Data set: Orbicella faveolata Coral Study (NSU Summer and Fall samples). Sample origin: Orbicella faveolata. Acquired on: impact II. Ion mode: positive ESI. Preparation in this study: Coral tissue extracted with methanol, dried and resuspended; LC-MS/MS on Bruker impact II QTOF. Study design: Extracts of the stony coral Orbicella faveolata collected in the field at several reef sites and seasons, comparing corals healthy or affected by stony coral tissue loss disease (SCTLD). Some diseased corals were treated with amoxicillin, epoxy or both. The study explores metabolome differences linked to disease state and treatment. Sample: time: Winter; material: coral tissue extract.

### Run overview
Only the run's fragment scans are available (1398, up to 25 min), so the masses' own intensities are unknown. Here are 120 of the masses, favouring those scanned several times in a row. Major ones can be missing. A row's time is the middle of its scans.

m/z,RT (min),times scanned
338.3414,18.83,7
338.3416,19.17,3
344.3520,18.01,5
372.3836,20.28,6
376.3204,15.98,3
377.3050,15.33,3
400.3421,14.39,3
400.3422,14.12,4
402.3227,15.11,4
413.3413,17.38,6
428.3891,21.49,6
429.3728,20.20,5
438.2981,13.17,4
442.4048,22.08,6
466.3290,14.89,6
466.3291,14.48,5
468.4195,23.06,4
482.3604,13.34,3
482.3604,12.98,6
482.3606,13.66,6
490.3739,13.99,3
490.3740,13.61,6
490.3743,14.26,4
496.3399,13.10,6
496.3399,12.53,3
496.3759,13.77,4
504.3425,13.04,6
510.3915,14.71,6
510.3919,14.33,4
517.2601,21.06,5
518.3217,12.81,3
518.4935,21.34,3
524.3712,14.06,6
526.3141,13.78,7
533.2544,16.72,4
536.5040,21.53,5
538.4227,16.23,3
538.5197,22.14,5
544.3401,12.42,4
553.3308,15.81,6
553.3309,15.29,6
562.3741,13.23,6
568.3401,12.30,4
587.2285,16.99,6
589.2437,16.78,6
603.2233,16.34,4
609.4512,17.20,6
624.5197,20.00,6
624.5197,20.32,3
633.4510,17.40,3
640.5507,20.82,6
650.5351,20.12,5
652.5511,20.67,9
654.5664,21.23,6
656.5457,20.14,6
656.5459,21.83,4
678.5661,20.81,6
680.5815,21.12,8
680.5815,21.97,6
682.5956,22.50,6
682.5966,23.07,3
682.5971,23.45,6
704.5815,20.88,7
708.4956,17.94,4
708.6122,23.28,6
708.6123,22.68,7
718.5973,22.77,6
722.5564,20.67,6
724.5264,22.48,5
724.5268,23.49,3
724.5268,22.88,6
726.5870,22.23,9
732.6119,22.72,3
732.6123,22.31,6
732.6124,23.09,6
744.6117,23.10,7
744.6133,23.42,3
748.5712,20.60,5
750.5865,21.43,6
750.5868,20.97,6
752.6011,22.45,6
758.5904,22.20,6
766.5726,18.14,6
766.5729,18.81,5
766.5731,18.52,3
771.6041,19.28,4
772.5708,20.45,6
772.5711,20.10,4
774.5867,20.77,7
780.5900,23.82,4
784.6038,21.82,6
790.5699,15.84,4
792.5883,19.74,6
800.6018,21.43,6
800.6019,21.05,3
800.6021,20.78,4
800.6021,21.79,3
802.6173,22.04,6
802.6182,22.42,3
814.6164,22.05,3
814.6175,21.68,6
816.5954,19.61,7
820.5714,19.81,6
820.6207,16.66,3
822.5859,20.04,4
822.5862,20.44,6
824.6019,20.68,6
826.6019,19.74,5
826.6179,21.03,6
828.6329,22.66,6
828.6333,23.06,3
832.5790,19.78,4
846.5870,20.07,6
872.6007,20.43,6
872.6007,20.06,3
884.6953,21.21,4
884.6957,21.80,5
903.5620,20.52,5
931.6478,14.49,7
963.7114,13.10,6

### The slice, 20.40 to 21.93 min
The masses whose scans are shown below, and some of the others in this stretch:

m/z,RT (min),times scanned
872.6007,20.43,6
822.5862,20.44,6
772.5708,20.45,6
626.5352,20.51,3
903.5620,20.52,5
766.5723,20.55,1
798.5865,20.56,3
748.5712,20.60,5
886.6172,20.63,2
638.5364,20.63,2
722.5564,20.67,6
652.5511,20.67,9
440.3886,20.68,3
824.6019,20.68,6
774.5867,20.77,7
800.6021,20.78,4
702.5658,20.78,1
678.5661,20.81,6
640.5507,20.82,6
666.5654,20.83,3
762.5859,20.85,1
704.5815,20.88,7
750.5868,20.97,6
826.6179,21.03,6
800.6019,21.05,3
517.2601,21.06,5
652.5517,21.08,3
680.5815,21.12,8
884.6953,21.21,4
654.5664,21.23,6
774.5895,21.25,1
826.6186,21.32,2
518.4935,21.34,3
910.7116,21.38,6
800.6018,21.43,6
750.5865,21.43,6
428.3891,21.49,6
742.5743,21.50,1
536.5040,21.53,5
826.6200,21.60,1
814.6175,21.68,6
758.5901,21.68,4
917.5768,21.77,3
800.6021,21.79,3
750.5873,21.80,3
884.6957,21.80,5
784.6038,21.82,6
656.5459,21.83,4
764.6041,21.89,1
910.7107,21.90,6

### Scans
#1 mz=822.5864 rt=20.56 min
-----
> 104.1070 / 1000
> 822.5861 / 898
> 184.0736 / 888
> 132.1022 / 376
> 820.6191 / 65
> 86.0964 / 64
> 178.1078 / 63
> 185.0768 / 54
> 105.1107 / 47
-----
Low-mass fragments fit 132.1022 C6H14NO2+, 104.1070 C5H14NO+, 86.0964 C5H12N+. Often a marker: 104.1070 (choline); isomers are possible.

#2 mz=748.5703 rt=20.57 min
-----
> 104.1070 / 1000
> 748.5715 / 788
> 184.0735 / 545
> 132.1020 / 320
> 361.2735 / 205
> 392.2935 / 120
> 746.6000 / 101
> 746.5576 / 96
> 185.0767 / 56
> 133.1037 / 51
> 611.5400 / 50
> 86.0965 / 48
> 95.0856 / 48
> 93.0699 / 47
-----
Low-mass fragments fit 132.1020 C6H14NO2+, 104.1070 C5H14NO+. Often a marker: 104.1070 (choline); isomers are possible. Candidate ion formulas, none certain: C42H79NNaO8+, score 0.10.

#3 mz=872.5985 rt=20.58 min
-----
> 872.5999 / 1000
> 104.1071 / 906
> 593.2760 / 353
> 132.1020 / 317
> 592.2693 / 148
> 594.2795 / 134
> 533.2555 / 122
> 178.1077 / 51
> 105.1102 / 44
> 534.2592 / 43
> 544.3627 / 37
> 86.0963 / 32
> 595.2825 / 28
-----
Best ion formula, uncertain: C54H82NO8+.
Assigned peaks:
  104.1071 C5H14NO+
  132.1020 C6H14NO2+
  178.1077 C7H16NO4+
  533.2555 C32H37O7+
  544.3627 C32H50NO6+
  872.5999 C54H82NO8+ precursor

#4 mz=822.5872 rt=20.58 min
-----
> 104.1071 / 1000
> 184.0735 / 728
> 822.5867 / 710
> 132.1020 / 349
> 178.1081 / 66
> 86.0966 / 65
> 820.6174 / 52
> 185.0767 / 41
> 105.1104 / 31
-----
Low-mass fragments fit 132.1020 C6H14NO2+, 104.1071 C5H14NO+, 86.0966 C5H12N+. Often a marker: 104.1071 (choline); isomers are possible.

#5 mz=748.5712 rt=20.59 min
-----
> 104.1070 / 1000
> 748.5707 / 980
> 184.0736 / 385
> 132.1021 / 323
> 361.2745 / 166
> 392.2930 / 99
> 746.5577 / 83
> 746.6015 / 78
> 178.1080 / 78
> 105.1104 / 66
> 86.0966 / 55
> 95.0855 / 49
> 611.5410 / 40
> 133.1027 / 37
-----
Low-mass fragments fit 132.1021 C6H14NO2+, 104.1070 C5H14NO+, 86.0966 C5H12N+. Often a marker: 104.1070 (choline); isomers are possible.

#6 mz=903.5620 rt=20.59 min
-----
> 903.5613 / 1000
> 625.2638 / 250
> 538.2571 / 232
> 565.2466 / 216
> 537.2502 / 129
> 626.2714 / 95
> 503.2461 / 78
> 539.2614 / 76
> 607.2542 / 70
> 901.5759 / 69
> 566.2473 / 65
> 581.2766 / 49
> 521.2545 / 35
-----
Tentatively C=Cc1c(C)c2cc3nc(c4c5nc(cc6[nH]c(cc1[nH]2)c(C)c6CC)C(C)=C5C(=O)OC4(O)C(=O)OC)C(CCC(=O)OCC=C(C)CCCC(C)CCCC(C)CCCC(C)C)C3C or a related isomer (C55H74N4O7, [M+H]+). Likely class: Tetrapyrroles and derivatives.
Assigned peaks:
  537.2502 C32H33N4O4+
  565.2466 C33H33N4O5+
  581.2766 C34H37N4O5+
  607.2542 C35H35N4O6+
  625.2638 C35H37N4O7+
  626.2714 C35H38N4O7+•
  903.5613 C55H75N4O7+ precursor

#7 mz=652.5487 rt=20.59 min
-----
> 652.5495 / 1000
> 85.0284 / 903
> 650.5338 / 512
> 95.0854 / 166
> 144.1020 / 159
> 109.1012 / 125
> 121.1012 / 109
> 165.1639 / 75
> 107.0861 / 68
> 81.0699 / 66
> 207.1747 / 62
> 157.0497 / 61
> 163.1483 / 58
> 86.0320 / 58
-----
C39H74NO6+; most likely C39H74NO6 as [M]+. No structure assigned.
Assigned peaks:
  81.0699 C6H9+
  85.0284 C4H5O2+
  95.0854 C7H11+
  107.0861 C8H11+
  109.1012 C8H13+
  121.1012 C9H13+
  144.1020 C7H14NO2+
  157.0497 C7H9O4+
  163.1483 C12H19+
  165.1639 C12H21+
  207.1747 C14H23O+
  652.5495 C39H74NO6+ precursor

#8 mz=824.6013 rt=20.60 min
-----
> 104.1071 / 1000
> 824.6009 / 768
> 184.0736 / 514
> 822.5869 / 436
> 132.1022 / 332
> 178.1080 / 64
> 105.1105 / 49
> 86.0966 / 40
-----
Low-mass fragments fit 132.1022 C6H14NO2+, 104.1071 C5H14NO+. Often a marker: 104.1071 (choline); isomers are possible.

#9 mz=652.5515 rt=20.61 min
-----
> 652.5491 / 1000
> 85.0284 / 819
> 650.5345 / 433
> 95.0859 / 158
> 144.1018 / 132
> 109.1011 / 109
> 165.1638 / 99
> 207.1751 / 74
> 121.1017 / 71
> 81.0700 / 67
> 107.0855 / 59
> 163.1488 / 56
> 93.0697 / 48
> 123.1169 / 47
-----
C39H74NO6+; most likely C39H74NO6 as [M]+. No structure assigned.
Assigned peaks:
  81.0700 C6H9+
  85.0284 C4H5O2+
  93.0697 C7H9+
  95.0859 C7H11+
  107.0855 C8H11+
  109.1011 C8H13+
  121.1017 C9H13+
  123.1169 C9H15+
  144.1018 C7H14NO2+
  163.1488 C12H19+
  165.1638 C12H21+
  207.1751 C14H23O+
  652.5491 C39H74NO6+ precursor

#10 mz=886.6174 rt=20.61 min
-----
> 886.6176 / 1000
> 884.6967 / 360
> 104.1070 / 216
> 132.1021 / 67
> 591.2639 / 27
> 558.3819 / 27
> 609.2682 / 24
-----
Low-mass fragments fit 132.1021 C6H14NO2+, 104.1070 C5H14NO+. Often a marker: 104.1070 (choline); isomers are possible.

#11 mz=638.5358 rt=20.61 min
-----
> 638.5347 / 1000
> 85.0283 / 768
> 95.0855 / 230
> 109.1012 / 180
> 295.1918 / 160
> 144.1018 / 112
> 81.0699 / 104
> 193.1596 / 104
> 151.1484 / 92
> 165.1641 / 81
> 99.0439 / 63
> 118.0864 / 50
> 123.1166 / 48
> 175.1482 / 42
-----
Candidate ion formulas, none certain: C38H72NO6+, score 0.87. If C38H72NO6+: assigned ions: 295.1918 C17H27O4+, 193.1596 C13H21O+, 175.1482 C13H19+, 165.1641 C12H21+, 151.1484 C11H19+, 123.1166 C9H15+, 109.1012 C8H13+, 99.0439 C5H7O2+, 95.0855 C7H11+, 85.0283 C4H5O2+, 81.0699 C6H9+.

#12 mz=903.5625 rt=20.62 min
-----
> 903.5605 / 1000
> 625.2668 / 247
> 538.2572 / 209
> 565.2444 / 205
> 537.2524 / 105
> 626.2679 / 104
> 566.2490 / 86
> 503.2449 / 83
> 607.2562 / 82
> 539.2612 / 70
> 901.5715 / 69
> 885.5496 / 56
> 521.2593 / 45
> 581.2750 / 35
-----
Tentatively C=Cc1c(C)c2cc3nc(c4c5nc(cc6[nH]c(cc1[nH]2)c(C)c6CC)C(C)=C5C(=O)OC4(O)C(=O)OC)C(CCC(=O)OCC=C(C)CCCC(C)CCCC(C)CCCC(C)C)C3C or a related isomer (C55H74N4O7, [M+H]+). Likely class: Tetrapyrroles and derivatives.
Assigned peaks:
  537.2524 C32H33N4O4+
  565.2444 C33H33N4O5+
  581.2750 C34H37N4O5+
  607.2562 C35H35N4O6+
  625.2668 C35H37N4O7+
  885.5496 C55H73N4O6+
  903.5605 C55H75N4O7+ precursor

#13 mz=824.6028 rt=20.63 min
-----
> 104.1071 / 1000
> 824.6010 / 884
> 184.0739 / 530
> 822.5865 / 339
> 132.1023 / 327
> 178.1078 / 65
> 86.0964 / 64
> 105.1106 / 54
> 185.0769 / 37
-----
Low-mass fragments fit 132.1023 C6H14NO2+, 104.1071 C5H14NO+, 86.0964 C5H12N+. Often a marker: 104.1071 (choline); isomers are possible.

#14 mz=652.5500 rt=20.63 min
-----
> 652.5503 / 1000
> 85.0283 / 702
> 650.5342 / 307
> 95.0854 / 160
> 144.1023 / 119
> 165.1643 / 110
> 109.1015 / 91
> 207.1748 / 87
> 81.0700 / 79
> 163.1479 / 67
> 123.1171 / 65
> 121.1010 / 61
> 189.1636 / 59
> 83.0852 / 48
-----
C39H74NO6+; most likely C39H74NO6 as [M]+. No structure assigned.
Assigned peaks:
  81.0700 C6H9+
  83.0852 C6H11+
  85.0283 C4H5O2+
  95.0854 C7H11+
  109.1015 C8H13+
  121.1010 C9H13+
  123.1171 C9H15+
  144.1023 C7H14NO2+
  163.1479 C12H19+
  165.1643 C12H21+
  189.1636 C14H21+
  207.1748 C14H23O+
  652.5503 C39H74NO6+ precursor

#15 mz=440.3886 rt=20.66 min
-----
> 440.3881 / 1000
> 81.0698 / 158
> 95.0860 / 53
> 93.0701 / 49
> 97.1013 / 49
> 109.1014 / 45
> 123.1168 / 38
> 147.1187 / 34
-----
Best ion formula, uncertain: C30H50NO+. A better scan would help confirm this.
Assigned peaks:
  81.0698 C6H9+
  93.0701 C7H9+
  95.0860 C7H11+
  97.1013 C7H13+
  109.1014 C8H13+
  123.1168 C9H15+
  440.3881 C30H50NO+ precursor

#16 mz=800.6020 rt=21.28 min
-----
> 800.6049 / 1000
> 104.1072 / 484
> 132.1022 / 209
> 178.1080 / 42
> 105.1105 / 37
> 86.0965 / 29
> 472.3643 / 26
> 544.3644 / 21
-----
Best ion formula, uncertain: C48H82NO8+.
Assigned peaks:
  86.0965 C5H12N+
  104.1072 C5H14NO+
  132.1022 C6H14NO2+
  178.1080 C7H16NO4+
  472.3643 C26H50NO6+
  544.3644 C32H50NO6+
  800.6049 C48H82NO8+ precursor

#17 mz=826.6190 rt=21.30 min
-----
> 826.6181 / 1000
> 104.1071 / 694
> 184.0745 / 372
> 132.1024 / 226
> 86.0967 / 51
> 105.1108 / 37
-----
Low-mass fragments fit 132.1024 C6H14NO2+, 104.1071 C5H14NO+, 86.0967 C5H12N+. Often a marker: 104.1071 (choline); isomers are possible.

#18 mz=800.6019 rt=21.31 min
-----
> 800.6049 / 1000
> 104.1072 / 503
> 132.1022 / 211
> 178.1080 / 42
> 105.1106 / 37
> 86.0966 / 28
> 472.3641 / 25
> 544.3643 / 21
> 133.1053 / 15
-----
Best ion formula, uncertain: C48H82NO8+.
Assigned peaks:
  86.0966 C5H12N+
  104.1072 C5H14NO+
  132.1022 C6H14NO2+
  178.1080 C7H16NO4+
  472.3641 C26H50NO6+
  544.3643 C32H50NO6+
  800.6049 C48H82NO8+ precursor

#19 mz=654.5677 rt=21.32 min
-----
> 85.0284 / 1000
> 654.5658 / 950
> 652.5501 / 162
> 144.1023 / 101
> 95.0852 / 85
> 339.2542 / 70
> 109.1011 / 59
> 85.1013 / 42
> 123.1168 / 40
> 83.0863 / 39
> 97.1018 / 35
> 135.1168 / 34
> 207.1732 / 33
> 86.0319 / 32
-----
Candidate ion formulas, none certain: C39H76NO6+, score 0.81. If C39H76NO6+: fragments: 339.2542 C20H35O4+, 123.1168 C9H15+, 109.1011 C8H13+, 95.0852 C7H11+, 85.1013 C6H13+, 85.0284 C4H5O2+.

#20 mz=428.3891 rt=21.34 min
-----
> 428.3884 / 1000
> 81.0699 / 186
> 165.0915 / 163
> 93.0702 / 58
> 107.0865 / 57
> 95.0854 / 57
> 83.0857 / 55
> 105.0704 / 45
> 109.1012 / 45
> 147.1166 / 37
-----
Low-mass fragments fit 165.0915 C10H13O2+, 147.1166 C11H15+, 109.1012 C8H13+, 105.0704 C8H9+, 95.0854 C7H11+, 93.0702 C7H9+, 83.0857 C6H11+, 81.0699 C6H9+.

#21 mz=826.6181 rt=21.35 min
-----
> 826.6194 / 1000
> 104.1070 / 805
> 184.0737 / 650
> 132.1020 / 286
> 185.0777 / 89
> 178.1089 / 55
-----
Low-mass fragments fit 132.1020 C6H14NO2+, 104.1070 C5H14NO+. Often a marker: 104.1070 (choline); isomers are possible.

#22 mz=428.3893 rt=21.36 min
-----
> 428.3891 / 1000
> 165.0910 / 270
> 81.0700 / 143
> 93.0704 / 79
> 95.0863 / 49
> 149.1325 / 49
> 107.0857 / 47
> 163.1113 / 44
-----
Low-mass fragments fit 149.1325 C11H17+, 107.0857 C8H11+, 95.0863 C7H11+, 93.0704 C7H9+, 81.0700 C6H9+.

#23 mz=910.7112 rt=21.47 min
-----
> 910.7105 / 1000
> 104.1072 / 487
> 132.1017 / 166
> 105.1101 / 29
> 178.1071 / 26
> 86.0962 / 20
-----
Best ion formula, uncertain: C56H96NO8+.
Assigned peaks:
  86.0962 C5H12N+
  104.1072 C5H14NO+
  132.1017 C6H14NO2+
  178.1071 C7H16NO4+
  910.7105 C56H96NO8+ precursor

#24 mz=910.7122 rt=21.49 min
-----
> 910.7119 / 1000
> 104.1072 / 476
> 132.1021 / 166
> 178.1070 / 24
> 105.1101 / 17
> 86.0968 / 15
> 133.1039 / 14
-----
Best ion formula, uncertain: C56H96NO8+.
Assigned peaks:
  104.1072 C5H14NO+
  132.1021 C6H14NO2+
  178.1070 C7H16NO4+
  910.7119 C56H96NO8+ precursor

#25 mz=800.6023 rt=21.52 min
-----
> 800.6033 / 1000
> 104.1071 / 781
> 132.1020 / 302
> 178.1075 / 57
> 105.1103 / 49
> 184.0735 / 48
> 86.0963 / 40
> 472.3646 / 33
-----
Best ion formula, uncertain: C48H82NO8+.
Assigned peaks:
  86.0963 C5H12N+
  104.1071 C5H14NO+
  132.1020 C6H14NO2+
  178.1075 C7H16NO4+
  472.3646 C26H50NO6+
  800.6033 C48H82NO8+ precursor

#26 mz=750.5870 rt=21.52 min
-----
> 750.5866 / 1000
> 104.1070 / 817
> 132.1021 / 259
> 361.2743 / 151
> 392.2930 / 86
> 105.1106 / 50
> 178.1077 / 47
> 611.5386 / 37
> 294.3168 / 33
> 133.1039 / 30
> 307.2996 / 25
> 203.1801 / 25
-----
C44H80NO8+; most likely C44H79NO8 as [M+H]+. No structure assigned. Likely class: Glycerolipids.
Assigned peaks:
  104.1070 C5H14NO+
  132.1021 C6H14NO2+
  178.1077 C7H16NO4+
  294.3168 C20H40N+
  361.2743 C23H37O3+
  392.2930 C27H38NO+
  611.5386 C41H71O3+
  750.5866 C44H80NO8+ precursor

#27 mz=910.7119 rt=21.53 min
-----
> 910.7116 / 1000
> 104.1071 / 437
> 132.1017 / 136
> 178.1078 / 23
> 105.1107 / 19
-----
Best ion formula, uncertain: C56H96NO8+.
Assigned peaks:
  104.1071 C5H14NO+
  132.1017 C6H14NO2+
  178.1078 C7H16NO4+
  910.7116 C56H96NO8+ precursor

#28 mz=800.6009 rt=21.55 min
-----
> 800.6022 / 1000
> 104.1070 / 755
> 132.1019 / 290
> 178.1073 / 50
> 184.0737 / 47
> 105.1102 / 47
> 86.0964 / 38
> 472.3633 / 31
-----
Best ion formula, uncertain: C48H82NO8+.
Assigned peaks:
  86.0964 C5H12N+
  104.1070 C5H14NO+
  132.1019 C6H14NO2+
  178.1073 C7H16NO4+
  472.3633 C26H50NO6+
  800.6022 C48H82NO8+ precursor

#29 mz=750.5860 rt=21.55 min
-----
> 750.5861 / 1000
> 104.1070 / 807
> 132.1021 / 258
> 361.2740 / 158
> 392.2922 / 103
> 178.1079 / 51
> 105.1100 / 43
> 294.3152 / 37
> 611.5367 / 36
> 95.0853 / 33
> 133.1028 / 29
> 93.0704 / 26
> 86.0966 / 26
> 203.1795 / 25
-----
C44H80NO8+; most likely C44H79NO8 as [M+H]+. No structure assigned. Likely class: Glycerolipids.
Assigned peaks:
  95.0853 C7H11+
  104.1070 C5H14NO+
  132.1021 C6H14NO2+
  178.1079 C7H16NO4+
  294.3152 C20H40N+
  361.2740 C23H37O3+
  392.2922 C24H40O4+•
  611.5367 C41H71O3+
  750.5861 C44H80NO8+ precursor

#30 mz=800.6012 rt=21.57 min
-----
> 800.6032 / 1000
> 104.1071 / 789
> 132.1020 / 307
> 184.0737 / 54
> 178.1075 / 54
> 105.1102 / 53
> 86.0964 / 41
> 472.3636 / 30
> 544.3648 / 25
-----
Best ion formula, uncertain: C48H82NO8+.
Assigned peaks:
  86.0964 C5H12N+
  104.1071 C5H14NO+
  132.1020 C6H14NO2+
  178.1075 C7H16NO4+
  800.6032 C48H82NO8+ precursor

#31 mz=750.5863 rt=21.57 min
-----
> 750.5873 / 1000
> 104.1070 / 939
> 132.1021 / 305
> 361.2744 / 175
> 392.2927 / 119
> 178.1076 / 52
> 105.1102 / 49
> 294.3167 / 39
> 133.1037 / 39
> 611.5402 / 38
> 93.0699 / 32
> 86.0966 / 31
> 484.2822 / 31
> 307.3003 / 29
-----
C44H80NO8+; most likely C44H79NO8 as [M+H]+. No structure assigned.
Assigned peaks:
  104.1070 C5H14NO+
  132.1021 C6H14NO2+
  178.1076 C7H16NO4+
  294.3167 C20H40N+
  361.2744 C23H37O3+
  392.2927 C24H40O4+•
  611.5402 C41H71O3+
  750.5873 C44H80NO8+ precursor

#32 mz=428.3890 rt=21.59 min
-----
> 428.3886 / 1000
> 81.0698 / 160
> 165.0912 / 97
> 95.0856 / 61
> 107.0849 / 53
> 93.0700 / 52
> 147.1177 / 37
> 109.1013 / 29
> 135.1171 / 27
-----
Low-mass fragments fit 147.1177 C11H15+, 135.1171 C10H15+, 109.1013 C8H13+, 107.0849 C8H11+, 95.0856 C7H11+, 93.0700 C7H9+, 81.0698 C6H9+.

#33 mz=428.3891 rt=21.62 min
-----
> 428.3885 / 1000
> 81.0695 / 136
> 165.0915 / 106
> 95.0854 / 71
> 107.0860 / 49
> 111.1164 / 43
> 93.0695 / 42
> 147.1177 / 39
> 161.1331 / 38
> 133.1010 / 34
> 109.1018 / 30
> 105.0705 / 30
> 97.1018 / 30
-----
Low-mass fragments fit 165.0915 C10H13O2+, 161.1331 C12H17+, 133.1010 C10H13+, 111.1164 C8H15+, 109.1018 C8H13+, 107.0860 C8H11+, 105.0705 C8H9+, 97.1018 C7H13+, 95.0854 C7H11+, 93.0695 C7H9+, 81.0695 C6H9+.

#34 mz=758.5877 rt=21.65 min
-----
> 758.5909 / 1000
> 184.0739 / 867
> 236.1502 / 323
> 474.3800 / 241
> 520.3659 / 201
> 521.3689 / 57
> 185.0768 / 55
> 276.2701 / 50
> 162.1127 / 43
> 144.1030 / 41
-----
Low-mass fragments fit 162.1127 C7H16NO3+. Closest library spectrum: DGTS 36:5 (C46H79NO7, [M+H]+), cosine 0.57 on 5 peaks; too weak to name it.

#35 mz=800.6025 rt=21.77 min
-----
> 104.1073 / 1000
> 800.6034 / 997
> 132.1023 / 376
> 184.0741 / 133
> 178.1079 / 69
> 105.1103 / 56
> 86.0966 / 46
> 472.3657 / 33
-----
Best ion formula, uncertain: C48H82NO8+.
Assigned peaks:
  86.0966 C5H12N+
  104.1073 C5H14NO+
  132.1023 C6H14NO2+
  178.1079 C7H16NO4+
  800.6034 C48H82NO8+ precursor

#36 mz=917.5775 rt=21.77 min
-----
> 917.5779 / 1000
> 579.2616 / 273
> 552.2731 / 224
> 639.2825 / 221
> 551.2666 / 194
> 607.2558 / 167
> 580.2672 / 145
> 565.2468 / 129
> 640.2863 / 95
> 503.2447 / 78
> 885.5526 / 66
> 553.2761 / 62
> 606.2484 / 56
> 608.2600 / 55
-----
C56H77N4O7+; most likely C56H76N4O7 as [M+H]+. No structure assigned. A better scan would help confirm this.
Assigned peaks:
  551.2666 C33H35N4O4+
  565.2468 C33H33N4O5+
  579.2616 C34H35N4O5+
  580.2672 C36H38NO6+
  606.2484 C37H36NO7+
  607.2558 C35H35N4O6+
  639.2825 C36H39N4O7+
  885.5526 C55H73N4O6+
  917.5779 C56H77N4O7+ precursor
Structure candidates for C56H76N4O7 [M+H]+, most likely first:
  C=Cc1c(C)c2cc3nc(c4c5nc(cc6[nH]c(cc1[nH]2)c(C)c6CC)C(C)=C5C(=O)OC4(OC)C(=O)OC)C(CCC(=O)OCC=C(C)CCCC(C)CCCC(C)CCCC(C)C)C3C (0.29)
  C=Cc1c2[nH]c(c1C)C=C1N=C(C(=C(O)C(=O)OC)C3=NC(=CC4=NC(=C2)C(C)=C4CC)C(C)=C3C(=O)OC)C(CCC(=O)OCC=C(C)CCCC(C)CCCC(C)CCCC(C)C)C1C (0.20)
  something else (0.51)

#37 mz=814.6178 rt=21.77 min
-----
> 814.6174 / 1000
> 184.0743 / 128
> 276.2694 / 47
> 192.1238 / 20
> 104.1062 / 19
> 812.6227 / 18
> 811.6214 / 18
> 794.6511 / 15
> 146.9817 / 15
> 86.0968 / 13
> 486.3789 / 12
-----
Low-mass fragments fit 104.1062 C5H14NO+, 86.0968 C5H12N+.

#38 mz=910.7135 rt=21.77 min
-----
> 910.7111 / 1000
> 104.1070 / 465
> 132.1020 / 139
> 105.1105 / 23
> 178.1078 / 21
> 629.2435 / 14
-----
Best ion formula, uncertain: C56H96NO8+.
Assigned peaks:
  104.1070 C5H14NO+
  132.1020 C6H14NO2+
  178.1078 C7H16NO4+
  910.7111 C56H96NO8+ precursor

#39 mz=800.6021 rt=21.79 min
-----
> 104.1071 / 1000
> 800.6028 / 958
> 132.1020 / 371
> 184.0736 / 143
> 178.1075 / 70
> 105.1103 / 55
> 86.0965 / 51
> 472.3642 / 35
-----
Best ion formula, uncertain: C48H82NO8+.
Assigned peaks:
  86.0965 C5H12N+
  104.1071 C5H14NO+
  132.1020 C6H14NO2+
  178.1075 C7H16NO4+
  800.6028 C48H82NO8+ precursor

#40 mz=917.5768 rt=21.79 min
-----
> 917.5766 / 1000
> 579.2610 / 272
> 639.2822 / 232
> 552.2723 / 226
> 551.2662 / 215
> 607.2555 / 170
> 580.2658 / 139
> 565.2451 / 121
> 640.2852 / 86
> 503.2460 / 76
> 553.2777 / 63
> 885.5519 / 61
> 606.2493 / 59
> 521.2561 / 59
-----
C56H77N4O7+; most likely C56H76N4O7 as [M+H]+. No structure assigned. A better scan would help confirm this.
Assigned peaks:
  551.2662 C33H35N4O4+
  565.2451 C33H33N4O5+
  579.2610 C34H35N4O5+
  580.2658 C34H36N4O5+•
  606.2493 C37H36NO7+
  607.2555 C35H35N4O6+
  639.2822 C36H39N4O7+
  885.5519 C55H73N4O6+
  917.5766 C56H77N4O7+ precursor
Structure candidates for C56H76N4O7 [M+H]+, most likely first:
  C=Cc1c(C)c2cc3nc(c4c5nc(cc6[nH]c(cc1[nH]2)c(C)c6CC)C(C)=C5C(=O)OC4(OC)C(=O)OC)C(CCC(=O)OCC=C(C)CCCC(C)CCCC(C)CCCC(C)C)C3C (0.29)
  C=Cc1c2[nH]c(c1C)C=C1N=C(C(=C(O)C(=O)OC)C3=NC(=CC4=NC(=C2)C(C)=C4CC)C(C)=C3C(=O)OC)C(CCC(=O)OCC=C(C)CCCC(C)CCCC(C)CCCC(C)C)C1C (0.20)
  something else (0.51)

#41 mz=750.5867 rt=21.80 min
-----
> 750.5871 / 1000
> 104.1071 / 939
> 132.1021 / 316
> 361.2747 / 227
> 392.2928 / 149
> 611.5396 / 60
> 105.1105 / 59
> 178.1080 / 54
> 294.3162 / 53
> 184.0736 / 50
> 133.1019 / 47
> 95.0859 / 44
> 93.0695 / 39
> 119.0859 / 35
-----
C44H80NO8+; most likely C44H79NO8 as [M+H]+. No structure assigned.
Assigned peaks:
  93.0695 C7H9+
  95.0859 C7H11+
  104.1071 C5H14NO+
  132.1021 C6H14NO2+
  133.1019 C10H13+
  178.1080 C7H16NO4+
  294.3162 C20H40N+
  361.2747 C23H37O3+
  611.5396 C41H71O3+
  750.5871 C44H80NO8+ precursor

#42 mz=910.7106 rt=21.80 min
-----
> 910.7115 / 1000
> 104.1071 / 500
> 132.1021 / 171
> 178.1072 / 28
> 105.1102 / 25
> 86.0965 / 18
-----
Best ion formula, uncertain: C56H96NO8+.
Assigned peaks:
  104.1071 C5H14NO+
  132.1021 C6H14NO2+
  178.1072 C7H16NO4+
  910.7115 C56H96NO8+ precursor

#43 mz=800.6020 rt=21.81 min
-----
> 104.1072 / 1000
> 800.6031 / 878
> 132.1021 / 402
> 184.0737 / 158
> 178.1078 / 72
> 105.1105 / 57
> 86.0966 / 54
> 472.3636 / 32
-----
Best ion formula, uncertain: C48H82NO8+.
Assigned peaks:
  86.0966 C5H12N+
  104.1072 C5H14NO+
  132.1021 C6H14NO2+
  178.1078 C7H16NO4+
  800.6031 C48H82NO8+ precursor

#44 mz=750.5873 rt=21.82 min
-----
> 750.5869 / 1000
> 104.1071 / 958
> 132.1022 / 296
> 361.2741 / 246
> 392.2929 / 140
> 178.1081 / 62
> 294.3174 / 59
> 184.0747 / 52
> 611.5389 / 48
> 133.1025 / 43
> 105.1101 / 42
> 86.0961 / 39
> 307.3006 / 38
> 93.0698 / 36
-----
C44H80NO8+; most likely C44H79NO8 as [M+H]+. No structure assigned.
Assigned peaks:
  86.0961 C5H12N+
  104.1071 C5H14NO+
  132.1022 C6H14NO2+
  178.1081 C7H16NO4+
  307.3006 C21H39O+
  361.2741 C23H37O3+
  611.5389 C41H71O3+
  750.5869 C44H80NO8+ precursor

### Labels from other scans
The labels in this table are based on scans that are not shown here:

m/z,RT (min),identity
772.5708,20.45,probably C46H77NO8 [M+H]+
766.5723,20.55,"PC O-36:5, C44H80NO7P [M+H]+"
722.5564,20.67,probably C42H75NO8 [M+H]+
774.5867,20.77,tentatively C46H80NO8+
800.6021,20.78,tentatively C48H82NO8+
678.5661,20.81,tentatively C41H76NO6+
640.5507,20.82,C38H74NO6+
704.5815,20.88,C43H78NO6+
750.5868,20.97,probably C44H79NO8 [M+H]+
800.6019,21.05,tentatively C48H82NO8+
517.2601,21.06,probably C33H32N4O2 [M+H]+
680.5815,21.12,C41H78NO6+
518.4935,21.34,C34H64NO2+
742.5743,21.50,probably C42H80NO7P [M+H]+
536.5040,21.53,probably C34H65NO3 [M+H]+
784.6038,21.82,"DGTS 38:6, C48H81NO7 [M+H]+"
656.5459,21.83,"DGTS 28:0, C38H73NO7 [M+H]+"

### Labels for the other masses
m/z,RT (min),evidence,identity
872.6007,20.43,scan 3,tentatively C54H82NO8+
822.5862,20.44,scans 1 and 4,unknown
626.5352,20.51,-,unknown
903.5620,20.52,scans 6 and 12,"tentatively C=Cc1c(C)c2cc3nc(c4c5nc(cc6[nH]c(cc1[nH]2)c(C)c6CC)C(C)=C5C(=O)OC4(O)C(=O)OC)C(CCC(=O)OCC=C(C)CCCC(C)CCCC(C)CCCC(C)C)C3C or an isomer, C55H74N4O7 [M+H]+"
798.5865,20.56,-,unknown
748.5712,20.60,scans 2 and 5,unknown
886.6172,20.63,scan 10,unknown
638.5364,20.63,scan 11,unknown
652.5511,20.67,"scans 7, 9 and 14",probably C39H74NO6 [M]+
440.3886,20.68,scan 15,tentatively C30H50NO+
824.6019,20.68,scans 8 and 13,unknown
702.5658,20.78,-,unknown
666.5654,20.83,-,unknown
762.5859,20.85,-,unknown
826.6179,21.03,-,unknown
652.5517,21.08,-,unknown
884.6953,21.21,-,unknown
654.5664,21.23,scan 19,unknown
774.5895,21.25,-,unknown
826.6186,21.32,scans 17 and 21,unknown
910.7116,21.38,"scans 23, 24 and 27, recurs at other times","tentatively C56H96NO8+ (perhaps background, or a peak's tail)"
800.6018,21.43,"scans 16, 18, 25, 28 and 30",tentatively C48H82NO8+
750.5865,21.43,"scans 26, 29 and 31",probably C44H79NO8 [M+H]+
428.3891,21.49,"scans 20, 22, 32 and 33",unknown
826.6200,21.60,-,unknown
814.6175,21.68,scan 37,unknown
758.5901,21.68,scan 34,unknown
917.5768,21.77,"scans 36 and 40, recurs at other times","probably C56H76N4O7 [M+H]+ (perhaps background, or a peak's tail)"
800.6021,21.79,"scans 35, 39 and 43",tentatively C48H82NO8+
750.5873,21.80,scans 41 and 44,probably C44H79NO8 [M+H]+
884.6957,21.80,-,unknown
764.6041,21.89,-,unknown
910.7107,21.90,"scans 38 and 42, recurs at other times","tentatively C56H96NO8+ (perhaps background, or a peak's tail)"